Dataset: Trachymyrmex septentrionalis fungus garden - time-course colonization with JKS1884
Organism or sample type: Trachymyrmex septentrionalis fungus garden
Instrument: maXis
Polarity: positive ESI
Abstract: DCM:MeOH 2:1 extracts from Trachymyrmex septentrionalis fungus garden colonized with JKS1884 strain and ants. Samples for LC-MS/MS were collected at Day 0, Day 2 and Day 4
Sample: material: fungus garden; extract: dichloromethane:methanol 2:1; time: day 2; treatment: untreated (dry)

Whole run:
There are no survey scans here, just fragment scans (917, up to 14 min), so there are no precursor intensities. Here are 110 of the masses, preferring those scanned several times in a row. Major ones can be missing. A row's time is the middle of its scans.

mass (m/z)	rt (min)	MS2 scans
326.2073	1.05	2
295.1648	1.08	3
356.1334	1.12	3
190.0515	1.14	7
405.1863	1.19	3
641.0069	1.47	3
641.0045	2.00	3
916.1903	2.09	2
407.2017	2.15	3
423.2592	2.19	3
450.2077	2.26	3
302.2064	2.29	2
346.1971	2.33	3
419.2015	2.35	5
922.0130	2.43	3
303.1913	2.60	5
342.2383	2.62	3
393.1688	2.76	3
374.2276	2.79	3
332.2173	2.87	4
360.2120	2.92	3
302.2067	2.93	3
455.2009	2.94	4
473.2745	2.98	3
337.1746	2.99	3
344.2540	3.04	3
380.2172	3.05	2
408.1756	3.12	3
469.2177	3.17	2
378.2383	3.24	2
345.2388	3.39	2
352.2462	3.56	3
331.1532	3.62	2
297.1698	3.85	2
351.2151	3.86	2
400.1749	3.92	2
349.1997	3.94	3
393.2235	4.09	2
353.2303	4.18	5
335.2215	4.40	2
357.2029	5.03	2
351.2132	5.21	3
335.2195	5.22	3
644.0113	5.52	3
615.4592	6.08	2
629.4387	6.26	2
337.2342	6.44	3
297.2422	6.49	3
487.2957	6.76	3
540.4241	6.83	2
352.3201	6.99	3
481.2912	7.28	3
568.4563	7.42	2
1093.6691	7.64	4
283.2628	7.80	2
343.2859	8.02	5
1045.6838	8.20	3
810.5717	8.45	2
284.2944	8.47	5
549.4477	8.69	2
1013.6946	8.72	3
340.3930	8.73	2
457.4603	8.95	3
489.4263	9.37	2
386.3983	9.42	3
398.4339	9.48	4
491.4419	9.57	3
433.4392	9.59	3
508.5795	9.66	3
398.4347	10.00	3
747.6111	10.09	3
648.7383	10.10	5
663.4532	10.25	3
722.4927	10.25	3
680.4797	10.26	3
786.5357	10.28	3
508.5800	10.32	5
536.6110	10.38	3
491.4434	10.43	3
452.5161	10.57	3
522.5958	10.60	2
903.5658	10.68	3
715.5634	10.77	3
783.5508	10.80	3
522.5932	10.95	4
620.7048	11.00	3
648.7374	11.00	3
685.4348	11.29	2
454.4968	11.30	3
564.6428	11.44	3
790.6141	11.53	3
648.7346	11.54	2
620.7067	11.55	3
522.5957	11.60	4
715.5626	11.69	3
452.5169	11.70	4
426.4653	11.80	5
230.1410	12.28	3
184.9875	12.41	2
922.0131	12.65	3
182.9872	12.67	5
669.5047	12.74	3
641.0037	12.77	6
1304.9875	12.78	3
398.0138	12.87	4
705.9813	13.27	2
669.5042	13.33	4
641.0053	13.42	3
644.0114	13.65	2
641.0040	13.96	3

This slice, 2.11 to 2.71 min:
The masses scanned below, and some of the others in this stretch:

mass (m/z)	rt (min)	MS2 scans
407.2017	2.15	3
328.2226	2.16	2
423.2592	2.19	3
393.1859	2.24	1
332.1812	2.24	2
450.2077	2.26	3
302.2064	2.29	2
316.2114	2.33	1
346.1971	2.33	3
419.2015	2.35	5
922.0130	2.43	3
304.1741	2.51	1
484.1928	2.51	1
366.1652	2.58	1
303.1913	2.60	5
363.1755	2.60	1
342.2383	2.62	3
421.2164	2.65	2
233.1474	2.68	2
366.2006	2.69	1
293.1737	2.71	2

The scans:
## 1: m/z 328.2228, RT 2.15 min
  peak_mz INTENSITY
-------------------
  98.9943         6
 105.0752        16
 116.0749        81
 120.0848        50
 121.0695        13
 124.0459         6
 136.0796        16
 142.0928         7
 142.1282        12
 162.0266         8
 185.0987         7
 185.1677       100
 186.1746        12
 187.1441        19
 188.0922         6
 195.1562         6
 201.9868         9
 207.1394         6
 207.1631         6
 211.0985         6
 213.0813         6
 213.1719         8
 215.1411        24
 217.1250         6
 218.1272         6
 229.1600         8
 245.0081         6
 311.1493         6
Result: Ion formula probably C16H30N3O4+. A better scan would help confirm this. Some main peaks are unassigned, so the spectrum may be mixed.

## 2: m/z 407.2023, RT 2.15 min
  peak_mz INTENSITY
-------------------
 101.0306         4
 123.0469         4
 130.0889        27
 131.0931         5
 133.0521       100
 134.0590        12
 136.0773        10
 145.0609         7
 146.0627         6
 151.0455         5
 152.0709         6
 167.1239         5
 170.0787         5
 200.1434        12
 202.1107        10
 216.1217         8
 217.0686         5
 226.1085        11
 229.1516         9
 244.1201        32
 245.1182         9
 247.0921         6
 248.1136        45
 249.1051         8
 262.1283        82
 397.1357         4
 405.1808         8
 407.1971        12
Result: Low-mass fragments fit 145.0609 C5H9N2O3+, 136.0773 C8H10NO+.

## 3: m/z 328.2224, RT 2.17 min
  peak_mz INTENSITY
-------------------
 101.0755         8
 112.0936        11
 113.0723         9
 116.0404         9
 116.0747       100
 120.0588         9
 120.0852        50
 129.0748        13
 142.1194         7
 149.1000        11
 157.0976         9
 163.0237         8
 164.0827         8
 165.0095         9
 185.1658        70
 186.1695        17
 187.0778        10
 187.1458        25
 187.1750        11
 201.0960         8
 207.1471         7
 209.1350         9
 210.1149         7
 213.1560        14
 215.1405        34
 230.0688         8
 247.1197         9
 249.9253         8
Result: Ion C16H30N3O4+, likely [M+H]+ of C16H29N3O4; structure open. Some main peaks are unassigned, so the spectrum may be mixed.

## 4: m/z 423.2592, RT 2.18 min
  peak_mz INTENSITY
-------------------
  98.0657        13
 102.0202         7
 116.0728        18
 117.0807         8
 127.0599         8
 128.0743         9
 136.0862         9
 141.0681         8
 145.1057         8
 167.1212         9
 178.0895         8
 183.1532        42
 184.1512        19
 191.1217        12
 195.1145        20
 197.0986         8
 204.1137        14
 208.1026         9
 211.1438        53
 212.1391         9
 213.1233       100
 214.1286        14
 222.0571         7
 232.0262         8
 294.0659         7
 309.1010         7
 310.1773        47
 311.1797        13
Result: Ion C21H35N4O5+, likely [M+H]+ of C21H34N4O5; structure open.
Annotated peaks: 310.1773: C15H24N3O4+ | 232.0262: C11H6NO5+ | 222.0571: C14H8NO2+ | 213.1233: C10H17N2O3+ | 212.1391: C10H18N3O2+ | 211.1438: C11H19N2O2+ | 204.1137: C11H14N3O+ | 195.1145: C10H15N2O2+
Ranked candidates for C21H34N4O5 [M+H]+: CCC(C)C(N)C(=O)N1CCCC1C(=O)N1CCCC1C(=O)N1CCCC1C(=O)O (in silico): 0.05 | CC(C)CC(N)C(=O)N1CCCC1C(=O)N1CCCC1C(=O)N1CCCC1C(=O)O (in silico): 0.05 | CCC(C)C(NC(=O)C1CCCN1)C(=O)N1CCCC1C(=O)N1CCCC1C(=O)O (in silico): 0.03 | something else: 0.87

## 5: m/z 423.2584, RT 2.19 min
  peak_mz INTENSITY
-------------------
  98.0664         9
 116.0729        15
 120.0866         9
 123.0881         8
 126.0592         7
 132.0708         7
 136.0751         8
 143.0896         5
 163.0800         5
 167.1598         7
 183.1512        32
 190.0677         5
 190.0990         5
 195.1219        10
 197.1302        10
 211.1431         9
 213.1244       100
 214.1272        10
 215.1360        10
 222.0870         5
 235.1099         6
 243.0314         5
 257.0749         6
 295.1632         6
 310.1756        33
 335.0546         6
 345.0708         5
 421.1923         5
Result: Ion formula probably C21H35N4O5+.
Annotated peaks: 235.1099: C12H15N2O3+ | 222.0870: C10H12N3O3+ | 213.1244: C10H17N2O3+ | 197.1302: C10H17N2O2+ | 190.0990: C10H12N3O+ | 183.1512: C10H19N2O+
Ranked candidates for C21H34N4O5 [M+H]+: CCC(C)C(N)C(=O)N1CCCC1C(=O)N1CCCC1C(=O)N1CCCC1C(=O)O (in silico): 0.04 | CC(C)CC(N)C(=O)N1CCCC1C(=O)N1CCCC1C(=O)N1CCCC1C(=O)O (in silico): 0.04 | CCC(C)C(NC(=O)C1CCCN1)C(=O)N1CCCC1C(=O)N1CCCC1C(=O)O (in silico): 0.03 | something else: 0.89

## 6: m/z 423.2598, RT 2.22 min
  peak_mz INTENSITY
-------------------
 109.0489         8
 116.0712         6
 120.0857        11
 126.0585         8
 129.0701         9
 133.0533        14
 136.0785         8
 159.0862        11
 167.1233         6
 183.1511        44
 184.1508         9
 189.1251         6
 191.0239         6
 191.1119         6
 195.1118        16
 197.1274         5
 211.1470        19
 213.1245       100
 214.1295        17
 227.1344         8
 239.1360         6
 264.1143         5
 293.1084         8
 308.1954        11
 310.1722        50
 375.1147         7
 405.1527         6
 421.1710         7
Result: Ion C21H35N4O5+, likely [M+H]+ of C21H34N4O5; structure open.
Annotated peaks: 239.1360: C7H19N4O5+ | 213.1245: C10H17N2O3+ | 189.1251: C8H17N2O3+ | 183.1511: C10H19N2O+ | 133.0533: C8H7NO+• | 129.0701: C10H9+ | 116.0712: C5H10NO2+
Ranked candidates for C21H34N4O5 [M+H]+: CCC(C)C(N)C(=O)N1CCCC1C(=O)N1CCCC1C(=O)N1CCCC1C(=O)O (in silico): 0.05 | CC(C)CC(N)C(=O)N1CCCC1C(=O)N1CCCC1C(=O)N1CCCC1C(=O)O (in silico): 0.04 | CCC(C)C(NC(=O)C1CCCN1)C(=O)N1CCCC1C(=O)N1CCCC1C(=O)O (in silico): 0.03 | something else: 0.88

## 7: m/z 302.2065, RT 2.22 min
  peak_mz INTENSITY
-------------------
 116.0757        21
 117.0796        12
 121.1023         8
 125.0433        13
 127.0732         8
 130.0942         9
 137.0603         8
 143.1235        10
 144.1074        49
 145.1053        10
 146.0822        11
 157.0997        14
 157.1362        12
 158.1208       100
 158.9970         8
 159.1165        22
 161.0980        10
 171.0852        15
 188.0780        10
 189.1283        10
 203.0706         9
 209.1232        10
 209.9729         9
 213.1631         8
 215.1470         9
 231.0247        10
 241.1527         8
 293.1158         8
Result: Ion formula probably C14H28N3O4+. A better scan would help confirm this. Some main peaks are unassigned, so the spectrum may be mixed.

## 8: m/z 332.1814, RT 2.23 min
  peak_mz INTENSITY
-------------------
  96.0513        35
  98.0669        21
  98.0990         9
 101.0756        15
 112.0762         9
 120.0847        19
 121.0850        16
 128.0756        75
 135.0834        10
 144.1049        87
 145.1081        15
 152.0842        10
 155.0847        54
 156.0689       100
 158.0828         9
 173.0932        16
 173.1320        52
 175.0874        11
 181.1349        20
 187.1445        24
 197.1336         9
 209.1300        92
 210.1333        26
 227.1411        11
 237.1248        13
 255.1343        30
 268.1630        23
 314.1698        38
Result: Ion C14H26N3O6+, likely [M+H]+ of C14H25N3O6; structure open.

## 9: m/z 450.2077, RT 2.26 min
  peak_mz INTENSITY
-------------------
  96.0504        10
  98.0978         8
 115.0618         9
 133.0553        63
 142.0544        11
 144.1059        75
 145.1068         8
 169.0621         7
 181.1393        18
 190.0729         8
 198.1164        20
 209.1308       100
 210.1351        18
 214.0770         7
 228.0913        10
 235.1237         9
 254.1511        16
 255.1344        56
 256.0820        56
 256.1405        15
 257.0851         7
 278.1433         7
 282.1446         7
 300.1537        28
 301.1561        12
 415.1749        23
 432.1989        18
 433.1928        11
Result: Precursor loses H2O to 432.1989, H2O + NH3 to 415.1749. Low-mass fragments fit 98.0978 C6H12N+.

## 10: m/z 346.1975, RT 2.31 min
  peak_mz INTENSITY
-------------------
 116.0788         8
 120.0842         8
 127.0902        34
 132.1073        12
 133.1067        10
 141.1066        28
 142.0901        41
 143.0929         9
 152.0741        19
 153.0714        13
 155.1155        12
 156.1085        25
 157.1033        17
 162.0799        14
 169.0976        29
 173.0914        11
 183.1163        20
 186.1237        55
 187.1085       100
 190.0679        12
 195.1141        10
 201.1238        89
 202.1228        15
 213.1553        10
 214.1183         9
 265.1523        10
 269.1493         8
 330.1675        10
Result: Ion C15H28N3O6+, likely [M+H]+ of C15H27N3O6; structure open. A better scan would help confirm this.
Annotated peaks: 330.1675: C14H24N3O6+ | 269.1493: C13H21N2O4+ | 214.1183: C9H16N3O3+ | 202.1228: C13H16NO+ | 201.1238: C9H17N2O3+ | 195.1141: C10H15N2O2+ | 187.1085: C8H15N2O3+ | 186.1237: C8H16N3O2+ | 169.0976: C8H13N2O2+ | 162.0799: C9H10N2O+• | 153.0714: C12H9+

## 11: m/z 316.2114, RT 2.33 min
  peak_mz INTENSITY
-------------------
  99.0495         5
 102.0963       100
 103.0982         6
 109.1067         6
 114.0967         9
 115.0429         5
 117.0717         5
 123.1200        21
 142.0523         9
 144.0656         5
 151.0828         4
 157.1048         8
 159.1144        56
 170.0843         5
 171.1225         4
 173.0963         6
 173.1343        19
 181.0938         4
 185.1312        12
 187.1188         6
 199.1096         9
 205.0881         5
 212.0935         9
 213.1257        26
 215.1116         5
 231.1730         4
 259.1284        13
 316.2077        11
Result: Ion formula probably C16H30NO5+. A better scan would help confirm this. Some main peaks are unassigned, so the spectrum may be mixed.

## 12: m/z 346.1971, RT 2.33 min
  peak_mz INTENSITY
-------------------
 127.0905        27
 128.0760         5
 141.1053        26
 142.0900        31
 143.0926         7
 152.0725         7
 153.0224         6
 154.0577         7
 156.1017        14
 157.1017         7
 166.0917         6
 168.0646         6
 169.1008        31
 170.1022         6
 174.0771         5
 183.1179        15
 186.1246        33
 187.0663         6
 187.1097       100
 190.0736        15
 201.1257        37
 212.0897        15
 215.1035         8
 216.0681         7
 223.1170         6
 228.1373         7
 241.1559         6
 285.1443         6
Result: Ion formula probably C15H28N3O6+.
Annotated peaks: 285.1443: C13H21N2O5+ | 241.1559: C12H21N2O3+ | 215.1035: C9H15N2O4+ | 212.0897: C5H14N3O6+ | 201.1257: C9H17N2O3+ | 190.0736: C10H10N2O2+• | 187.1097: C8H15N2O3+ | 186.1246: C8H16N3O2+ | 183.1179: C14H15+ | 174.0771: C7H12NO4+ | 157.1017: C12H13+ | 156.1017: C8H14NO2+
Ranked candidates for C15H27N3O6 [M+H]+: Leu-Asp-Val, CC(C)CC(N)C(=O)NC(CC(=O)O)C(=O)NC(C(=O)O)C(C)C: 0.14 | Asp-Val-Leu, CC(C)CC(NC(=O)C(NC(=O)C(N)CC(=O)O)C(C)C)C(=O)O: 0.07 | Val-Asp-Ile, CCC(C)C(NC(=O)C(CC(=O)O)NC(=O)C(N)C(C)C)C(=O)O: 0.06 | Asp-Val-Ile, CCC(C)C(NC(=O)C(NC(=O)C(N)CC(=O)O)C(C)C)C(=O)O: 0.04 | Ile-Asp-Val, CCC(C)C(N)C(=O)NC(CC(=O)O)C(=O)NC(C(=O)O)C(C)C: 0.04 | something else: 0.65

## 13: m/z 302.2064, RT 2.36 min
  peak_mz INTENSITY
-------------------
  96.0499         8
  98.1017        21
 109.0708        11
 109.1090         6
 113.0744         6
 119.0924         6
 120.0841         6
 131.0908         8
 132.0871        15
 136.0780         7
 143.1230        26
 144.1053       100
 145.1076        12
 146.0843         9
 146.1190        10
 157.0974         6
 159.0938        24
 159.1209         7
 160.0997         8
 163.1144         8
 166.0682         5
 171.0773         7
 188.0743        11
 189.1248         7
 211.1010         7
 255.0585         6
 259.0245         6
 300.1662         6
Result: Ion formula probably C14H28N3O4+. A better scan would help confirm this. Some main peaks are unassigned, so the spectrum may be mixed.

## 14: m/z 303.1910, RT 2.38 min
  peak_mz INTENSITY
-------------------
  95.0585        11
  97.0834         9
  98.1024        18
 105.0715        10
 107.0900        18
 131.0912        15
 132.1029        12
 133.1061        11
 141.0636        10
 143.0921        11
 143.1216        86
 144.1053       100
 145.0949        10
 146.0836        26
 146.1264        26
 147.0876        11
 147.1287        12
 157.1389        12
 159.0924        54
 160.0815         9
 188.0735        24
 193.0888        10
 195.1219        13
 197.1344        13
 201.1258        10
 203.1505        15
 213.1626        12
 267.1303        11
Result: Ion formula probably C14H27N2O5+. A better scan would help confirm this. Some main peaks are unassigned, so the spectrum may be mixed.

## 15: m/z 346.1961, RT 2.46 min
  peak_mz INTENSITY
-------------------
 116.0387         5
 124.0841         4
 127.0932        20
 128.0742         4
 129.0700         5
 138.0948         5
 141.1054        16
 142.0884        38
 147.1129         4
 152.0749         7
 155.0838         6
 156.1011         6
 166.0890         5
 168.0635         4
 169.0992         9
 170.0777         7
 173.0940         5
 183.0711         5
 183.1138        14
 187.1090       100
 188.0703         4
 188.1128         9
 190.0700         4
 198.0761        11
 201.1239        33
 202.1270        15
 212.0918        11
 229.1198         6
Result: Ion C15H28N3O6+, likely [M+H]+ of C15H27N3O6; structure open. Likely class: Polypeptides.
Annotated peaks: 229.1198: C10H17N2O4+ | 212.0918: C10H14NO4+ | 201.1239: C9H17N2O3+ | 198.0761: C9H12NO4+ | 187.1090: C8H15N2O3+ | 183.1138: C9H15N2O2+ | 173.0940: C7H13N2O3+ | 170.0777: C3H12N3O5+ | 129.0700: C10H9+

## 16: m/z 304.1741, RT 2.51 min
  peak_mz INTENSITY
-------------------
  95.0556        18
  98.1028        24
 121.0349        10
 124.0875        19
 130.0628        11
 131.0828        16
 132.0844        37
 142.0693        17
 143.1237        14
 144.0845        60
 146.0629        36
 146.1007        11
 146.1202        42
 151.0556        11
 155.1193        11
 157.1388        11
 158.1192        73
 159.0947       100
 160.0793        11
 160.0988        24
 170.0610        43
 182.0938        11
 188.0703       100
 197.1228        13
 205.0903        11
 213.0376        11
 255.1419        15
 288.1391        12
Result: Low-mass fragments fit 155.1193 C8H15N2O+.

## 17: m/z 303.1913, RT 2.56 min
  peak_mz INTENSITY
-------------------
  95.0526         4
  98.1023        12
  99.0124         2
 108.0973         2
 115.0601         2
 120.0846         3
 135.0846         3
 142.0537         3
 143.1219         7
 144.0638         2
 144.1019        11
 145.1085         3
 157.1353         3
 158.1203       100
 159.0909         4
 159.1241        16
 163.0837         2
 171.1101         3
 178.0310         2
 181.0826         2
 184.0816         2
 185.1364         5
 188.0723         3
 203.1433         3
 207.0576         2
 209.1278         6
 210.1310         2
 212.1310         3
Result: Ion formula probably C14H27N2O5+. A better scan would help confirm this. Some main peaks are unassigned, so the spectrum may be mixed.

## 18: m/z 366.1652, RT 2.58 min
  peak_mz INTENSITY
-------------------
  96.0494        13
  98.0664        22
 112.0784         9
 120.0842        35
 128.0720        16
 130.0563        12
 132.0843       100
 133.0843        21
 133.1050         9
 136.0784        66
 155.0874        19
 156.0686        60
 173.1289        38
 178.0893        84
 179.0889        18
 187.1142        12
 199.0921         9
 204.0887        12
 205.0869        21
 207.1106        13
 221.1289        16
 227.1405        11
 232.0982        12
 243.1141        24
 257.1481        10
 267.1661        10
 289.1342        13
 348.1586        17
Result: Precursor loses H2O to 348.1586. Low-mass fragments fit 155.0874 C12H11+, 128.0720 C6H10NO2+.

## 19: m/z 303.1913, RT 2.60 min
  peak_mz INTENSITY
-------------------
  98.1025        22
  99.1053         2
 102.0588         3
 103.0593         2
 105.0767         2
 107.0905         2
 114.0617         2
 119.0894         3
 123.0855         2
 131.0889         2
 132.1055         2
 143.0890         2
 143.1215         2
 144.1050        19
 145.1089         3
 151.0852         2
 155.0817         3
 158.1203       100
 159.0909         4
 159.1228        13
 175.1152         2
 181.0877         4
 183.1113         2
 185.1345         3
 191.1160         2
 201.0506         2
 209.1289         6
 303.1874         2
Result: Ion formula probably C14H27N2O5+. A better scan would help confirm this. Some main peaks are unassigned, so the spectrum may be mixed.

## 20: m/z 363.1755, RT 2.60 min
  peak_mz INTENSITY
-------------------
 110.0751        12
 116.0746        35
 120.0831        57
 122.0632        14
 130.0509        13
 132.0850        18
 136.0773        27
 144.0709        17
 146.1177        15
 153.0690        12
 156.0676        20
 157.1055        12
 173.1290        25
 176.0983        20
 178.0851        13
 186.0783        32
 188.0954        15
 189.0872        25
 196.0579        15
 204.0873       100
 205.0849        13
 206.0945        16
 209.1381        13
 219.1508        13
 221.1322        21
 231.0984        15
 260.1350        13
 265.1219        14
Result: Tentatively Thyrotropin releasing hormone, NC(=O)C1CCCN1C(=O)C(Cc1cnc[nH]1)NC(=O)C1CCC(=O)N1 or a related isomer (C16H22N6O4, [M+H]+). This spectrum alone may not be enough to confirm it.
Annotated peaks: 265.1219: C14H13N6+ | 260.1350: C9H18N5O4+ | 231.0984: C7H13N5O4+• | 219.1508: C13H19N2O+ | 205.0849: C8H9N6O+ | 189.0872: C7H13N2O4+ | 178.0851: C8H10N4O+• | 173.1290: C8H17N2O2+ | 146.1177: C7H16NO2+ | 136.0773: C8H10NO+ | 130.0509: C5H8NO3+
Ranked candidates for C16H22N6O4 [M+H]+: Thyrotropin releasing hormone, NC(=O)C1CCCN1C(=O)C(Cc1cnc[nH]1)NC(=O)C1CCC(=O)N1: 0.41 | something else: 0.59

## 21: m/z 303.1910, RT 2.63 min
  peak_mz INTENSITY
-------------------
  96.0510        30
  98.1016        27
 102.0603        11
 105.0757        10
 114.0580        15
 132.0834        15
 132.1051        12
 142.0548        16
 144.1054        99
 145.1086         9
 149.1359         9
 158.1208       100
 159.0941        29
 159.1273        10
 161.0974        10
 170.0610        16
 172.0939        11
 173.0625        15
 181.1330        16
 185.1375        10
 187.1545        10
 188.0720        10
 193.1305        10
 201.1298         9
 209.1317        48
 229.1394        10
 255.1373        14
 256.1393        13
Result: Ion formula probably C14H27N2O5+. A better scan would help confirm this. Some main peaks are unassigned, so the spectrum may be mixed.

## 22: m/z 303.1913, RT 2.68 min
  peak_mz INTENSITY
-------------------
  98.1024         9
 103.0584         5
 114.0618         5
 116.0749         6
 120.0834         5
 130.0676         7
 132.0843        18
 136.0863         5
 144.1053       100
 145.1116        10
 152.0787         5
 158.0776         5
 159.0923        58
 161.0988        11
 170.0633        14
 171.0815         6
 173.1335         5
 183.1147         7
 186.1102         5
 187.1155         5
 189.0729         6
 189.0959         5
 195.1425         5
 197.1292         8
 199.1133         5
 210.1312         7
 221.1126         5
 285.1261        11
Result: Ion formula probably C14H27N2O5+. A better scan would help confirm this. Some main peaks are unassigned, so the spectrum may be mixed.

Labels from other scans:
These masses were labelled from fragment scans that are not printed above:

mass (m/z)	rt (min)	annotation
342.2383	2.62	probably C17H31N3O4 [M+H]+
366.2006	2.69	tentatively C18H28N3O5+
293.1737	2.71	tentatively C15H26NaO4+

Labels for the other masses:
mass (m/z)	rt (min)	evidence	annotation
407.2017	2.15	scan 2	unknown
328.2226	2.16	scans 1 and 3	probably C16H29N3O4 [M+H]+ (the spectrum may be mixed)
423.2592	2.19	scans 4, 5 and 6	probably C21H34N4O5 [M+H]+
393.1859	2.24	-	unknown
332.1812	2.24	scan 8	probably C14H25N3O6 [M+H]+
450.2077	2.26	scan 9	unknown
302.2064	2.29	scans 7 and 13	tentatively C14H28N3O4+ (the spectrum may be mixed)
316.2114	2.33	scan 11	tentatively C16H30NO5+ (the spectrum may be mixed)
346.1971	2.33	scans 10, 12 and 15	probably C15H27N3O6 [M+H]+
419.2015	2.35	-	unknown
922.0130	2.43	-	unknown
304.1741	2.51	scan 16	unknown
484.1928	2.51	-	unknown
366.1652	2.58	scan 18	unknown
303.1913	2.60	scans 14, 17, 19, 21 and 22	tentatively C14H27N2O5+ (the spectrum may be mixed)
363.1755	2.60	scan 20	tentatively Thyrotropin releasing hormone or an isomer, C16H22N6O4 [M+H]+
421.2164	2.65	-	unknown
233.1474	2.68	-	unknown